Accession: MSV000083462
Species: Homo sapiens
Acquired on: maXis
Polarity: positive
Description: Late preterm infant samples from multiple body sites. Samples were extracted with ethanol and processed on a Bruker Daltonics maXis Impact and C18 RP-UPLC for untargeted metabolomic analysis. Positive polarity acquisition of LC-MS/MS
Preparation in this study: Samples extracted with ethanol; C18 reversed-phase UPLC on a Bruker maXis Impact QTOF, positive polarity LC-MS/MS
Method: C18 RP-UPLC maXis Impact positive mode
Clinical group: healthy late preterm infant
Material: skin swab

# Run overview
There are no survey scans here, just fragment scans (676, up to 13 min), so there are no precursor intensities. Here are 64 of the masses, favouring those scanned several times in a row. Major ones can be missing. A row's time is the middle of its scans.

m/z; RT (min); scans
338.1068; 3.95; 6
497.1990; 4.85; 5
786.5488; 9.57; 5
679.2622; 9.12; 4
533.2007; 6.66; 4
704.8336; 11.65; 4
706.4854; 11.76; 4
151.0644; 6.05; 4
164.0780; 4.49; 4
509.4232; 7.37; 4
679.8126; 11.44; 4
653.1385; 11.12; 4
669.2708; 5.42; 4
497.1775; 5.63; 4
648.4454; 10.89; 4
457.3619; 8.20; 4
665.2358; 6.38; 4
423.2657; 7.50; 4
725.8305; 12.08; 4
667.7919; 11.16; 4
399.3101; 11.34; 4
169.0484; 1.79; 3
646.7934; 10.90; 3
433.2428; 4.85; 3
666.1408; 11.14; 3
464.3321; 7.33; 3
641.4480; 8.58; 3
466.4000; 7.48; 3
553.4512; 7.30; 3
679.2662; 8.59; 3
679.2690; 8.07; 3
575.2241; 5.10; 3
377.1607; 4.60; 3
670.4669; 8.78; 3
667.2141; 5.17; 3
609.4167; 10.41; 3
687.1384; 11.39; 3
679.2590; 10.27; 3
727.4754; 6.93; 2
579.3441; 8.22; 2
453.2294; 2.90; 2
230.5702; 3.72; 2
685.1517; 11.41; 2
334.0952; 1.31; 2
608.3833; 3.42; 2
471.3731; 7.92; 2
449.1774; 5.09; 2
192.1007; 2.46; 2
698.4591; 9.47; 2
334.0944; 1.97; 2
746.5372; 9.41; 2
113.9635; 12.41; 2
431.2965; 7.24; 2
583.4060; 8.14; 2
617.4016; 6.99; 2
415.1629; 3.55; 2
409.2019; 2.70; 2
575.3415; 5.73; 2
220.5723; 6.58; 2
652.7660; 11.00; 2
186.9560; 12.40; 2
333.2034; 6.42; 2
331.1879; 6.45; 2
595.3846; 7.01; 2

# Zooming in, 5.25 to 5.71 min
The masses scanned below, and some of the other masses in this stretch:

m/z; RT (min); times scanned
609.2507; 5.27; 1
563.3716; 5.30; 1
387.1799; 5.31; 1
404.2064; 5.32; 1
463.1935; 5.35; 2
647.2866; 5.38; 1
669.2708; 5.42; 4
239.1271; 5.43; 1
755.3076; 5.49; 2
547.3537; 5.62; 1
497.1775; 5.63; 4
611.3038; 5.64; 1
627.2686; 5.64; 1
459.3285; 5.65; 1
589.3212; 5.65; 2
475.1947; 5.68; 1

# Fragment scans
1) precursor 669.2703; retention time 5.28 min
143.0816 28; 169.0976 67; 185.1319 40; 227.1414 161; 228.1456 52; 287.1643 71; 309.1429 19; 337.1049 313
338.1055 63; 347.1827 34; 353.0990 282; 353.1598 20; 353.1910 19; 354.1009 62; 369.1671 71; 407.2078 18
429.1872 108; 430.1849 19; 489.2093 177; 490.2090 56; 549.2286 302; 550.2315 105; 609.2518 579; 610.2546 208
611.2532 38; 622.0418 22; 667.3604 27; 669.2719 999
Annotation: Best ion formula, uncertain: C30H46NaO15+. A better scan would help confirm this. Confidence 0.71.
Peak assignments:
  m/z 369.1671 C20H26NaO5+
  m/z 429.1872 C22H30NaO7+
  m/z 489.2093 C24H34NaO9+ loss of C6H12O6
  m/z 609.2518 C28H42NaO13+ loss of C2H4O2
  m/z 669.2719 C30H46NaO15+ precursor

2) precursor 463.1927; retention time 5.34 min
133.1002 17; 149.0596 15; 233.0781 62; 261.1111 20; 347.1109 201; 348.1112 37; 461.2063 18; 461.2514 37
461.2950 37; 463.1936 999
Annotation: Likely formula C22H32O9 ([M+Na]+, ion C22H32NaO9+). Confidence 0.87.
Peak assignments:
  m/z 149.0596 C9H9O2+
  m/z 233.0781 C11H14NaO4+
  m/z 347.1109 C16H20NaO7+ loss of C6H12O2
  m/z 463.1936 C22H32NaO9+ precursor

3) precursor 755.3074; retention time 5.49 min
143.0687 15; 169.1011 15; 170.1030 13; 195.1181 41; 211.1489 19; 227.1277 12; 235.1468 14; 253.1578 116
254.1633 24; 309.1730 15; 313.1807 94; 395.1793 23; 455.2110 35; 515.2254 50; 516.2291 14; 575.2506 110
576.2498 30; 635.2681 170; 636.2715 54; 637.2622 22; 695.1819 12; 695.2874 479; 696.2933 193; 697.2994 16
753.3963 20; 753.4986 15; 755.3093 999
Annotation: Best ion formula, uncertain: C34H52NaO17+. Confidence 0.67.
Peak assignments:
  m/z 195.1181 C15H15+
  m/z 515.2254 C26H36NaO9+
  m/z 695.2874 C32H48NaO15+ loss of C2H4O2
  m/z 755.3093 C34H52NaO17+ precursor

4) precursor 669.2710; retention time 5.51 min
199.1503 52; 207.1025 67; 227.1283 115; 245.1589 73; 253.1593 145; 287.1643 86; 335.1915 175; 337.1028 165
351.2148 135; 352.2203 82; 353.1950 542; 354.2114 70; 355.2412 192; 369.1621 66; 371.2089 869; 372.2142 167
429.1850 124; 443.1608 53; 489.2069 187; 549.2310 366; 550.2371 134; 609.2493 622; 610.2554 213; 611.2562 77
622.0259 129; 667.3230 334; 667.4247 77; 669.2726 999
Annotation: Likely formula C30H46O15 ([M+Na]+, ion C30H46NaO15+). Confidence 0.73.
Peak assignments:
  m/z 199.1503 C15H19+
  m/z 207.1025 C12H15O3+
  m/z 429.1850 C22H30NaO7+
  m/z 443.1608 C20H27O11+
  m/z 489.2069 C24H34NaO9+ loss of C6H12O6
  m/z 609.2493 C28H42NaO13+ loss of C2H4O2
  m/z 669.2726 C30H46NaO15+ precursor

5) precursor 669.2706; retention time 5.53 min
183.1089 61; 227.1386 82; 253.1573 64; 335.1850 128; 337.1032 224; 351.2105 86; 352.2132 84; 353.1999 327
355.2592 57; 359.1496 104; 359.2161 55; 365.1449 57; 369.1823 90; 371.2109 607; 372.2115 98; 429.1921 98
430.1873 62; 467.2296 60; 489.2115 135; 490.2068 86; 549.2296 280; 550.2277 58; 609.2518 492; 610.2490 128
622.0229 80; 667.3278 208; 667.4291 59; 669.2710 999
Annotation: Likely formula C30H46O15 ([M+Na]+, ion C30H46NaO15+). A better scan would help confirm this. Confidence 0.71.
Peak assignments:
  m/z 227.1386 C14H20NaO+
  m/z 353.1999 C19H29O6+
  m/z 355.2592 C22H36NaO2+
  m/z 359.2161 C20H32NaO4+
  m/z 371.2109 C19H31O7+
  m/z 429.1921 C22H30NaO7+
  m/z 489.2115 C24H34NaO9+ loss of C6H12O6
  m/z 609.2518 C28H42NaO13+ loss of C2H4O2
  m/z 669.2710 C30H46NaO15+ precursor

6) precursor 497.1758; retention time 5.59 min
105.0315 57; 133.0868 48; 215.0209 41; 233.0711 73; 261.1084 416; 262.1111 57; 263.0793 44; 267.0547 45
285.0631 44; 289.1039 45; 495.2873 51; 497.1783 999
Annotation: Likely formula C25H30O9 ([M+Na]+, ion C25H30NaO9+). A better scan would help confirm this. Confidence 0.85.
Peak assignments:
  m/z 105.0315 C5H6NaO+
  m/z 133.0868 C6H13O3+
  m/z 215.0209 C8H7O7+
  m/z 261.1084 C13H18NaO4+
  m/z 263.0793 C10H15O8+
  m/z 285.0631 C12H13O8+
  m/z 289.1039 C14H18NaO5+
  m/z 497.1783 C25H30NaO9+ precursor

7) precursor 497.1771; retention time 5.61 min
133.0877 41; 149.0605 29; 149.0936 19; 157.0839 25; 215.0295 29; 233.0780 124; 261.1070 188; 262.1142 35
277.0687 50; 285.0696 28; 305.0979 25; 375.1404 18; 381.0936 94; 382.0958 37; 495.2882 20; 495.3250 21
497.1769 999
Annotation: Likely formula C25H30O9 ([M+Na]+, ion C25H30NaO9+). Confidence 0.86. Likely class: Benzene and substituted derivatives. A better scan would help confirm this.
Peak assignments:
  m/z 133.0877 C6H13O3+
  m/z 149.0605 C9H9O2+
  m/z 149.0936 C8H14NaO+
  m/z 157.0839 C6H14NaO3+
  m/z 215.0295 C10H8NaO4+
  m/z 233.0780 C11H14NaO4+
  m/z 305.0979 C14H18NaO6+ loss of C11H12O3
  m/z 381.0936 C19H18NaO7+ loss of C6H12O2
  m/z 497.1769 C25H30NaO9+ precursor

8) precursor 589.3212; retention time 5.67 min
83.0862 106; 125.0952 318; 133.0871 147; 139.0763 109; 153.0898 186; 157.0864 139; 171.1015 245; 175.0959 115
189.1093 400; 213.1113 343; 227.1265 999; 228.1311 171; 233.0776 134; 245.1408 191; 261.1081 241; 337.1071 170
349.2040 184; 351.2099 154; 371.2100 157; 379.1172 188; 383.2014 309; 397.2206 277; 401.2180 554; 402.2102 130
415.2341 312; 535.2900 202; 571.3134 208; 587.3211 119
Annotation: Best ion formula, uncertain: C29H49O12+.
Peak assignments:
  m/z 83.0862 C6H11+
  m/z 125.0952 C8H13O+
  m/z 133.0871 C6H13O3+
  m/z 139.0763 C8H11O2+
  m/z 153.0898 C9H13O2+
  m/z 157.0864 C8H13O3+
  m/z 171.1015 C9H15O3+
  m/z 175.0959 C8H15O4+
  m/z 213.1113 C11H17O4+
  m/z 227.1265 C12H19O4+
  m/z 245.1408 C12H21O5+
  m/z 349.2040 C20H29O5+
  m/z 371.2100 C19H31O7+
  m/z 397.2206 C21H33O7+ loss of C8H16O5
  m/z 401.2180 C20H33O8+ loss of C9H16O4
  m/z 415.2341 C21H35O8+ loss of C8H14O4
  m/z 535.2900 C29H43O9+ loss of 3 H2O
  m/z 571.3134 C29H47O11+ loss of H2O

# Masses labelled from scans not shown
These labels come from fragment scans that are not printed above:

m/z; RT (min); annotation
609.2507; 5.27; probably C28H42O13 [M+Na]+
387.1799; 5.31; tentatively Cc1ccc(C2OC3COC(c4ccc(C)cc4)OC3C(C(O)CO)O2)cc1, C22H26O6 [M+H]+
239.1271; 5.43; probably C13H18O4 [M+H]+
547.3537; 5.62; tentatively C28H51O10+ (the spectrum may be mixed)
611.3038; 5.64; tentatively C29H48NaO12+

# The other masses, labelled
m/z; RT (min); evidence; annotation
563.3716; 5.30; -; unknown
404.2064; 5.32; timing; probably [M+NH4]+ of the molecule that gives 387.1799 (C22H26O6)
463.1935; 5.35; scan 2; probably C22H32O9 [M+Na]+
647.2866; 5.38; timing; probably [M+H]+ of the molecule that gives 669.2708 (C30H46O15)
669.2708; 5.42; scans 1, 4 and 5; probably C30H46O15 [M+Na]+
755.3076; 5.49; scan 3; tentatively C34H52NaO17+
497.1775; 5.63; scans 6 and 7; probably C25H30O9 [M+Na]+
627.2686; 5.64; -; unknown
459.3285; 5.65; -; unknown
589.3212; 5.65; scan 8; tentatively C29H49O12+
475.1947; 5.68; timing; probably [M+H]+ of the molecule that gives 497.1775 (C25H30O9)

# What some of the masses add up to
- At 5.31 min, 2 masses probably come from one molecule, tentatively Cc1ccc(C2OC3COC(c4ccc(C)cc4)OC3C(C(O)CO)O2)cc1 (C22H26O6): 387.1799 [M+H]+ and 404.2064 [M+NH4]+.
- At 5.42 min, 2 masses probably come from one molecule, C30H46O15: 669.2708 [M+Na]+ and 647.2866 [M+H]+.
- At 5.63 min, 2 masses probably come from one molecule, C25H30O9: 497.1775 [M+Na]+ and 475.1947 [M+H]+.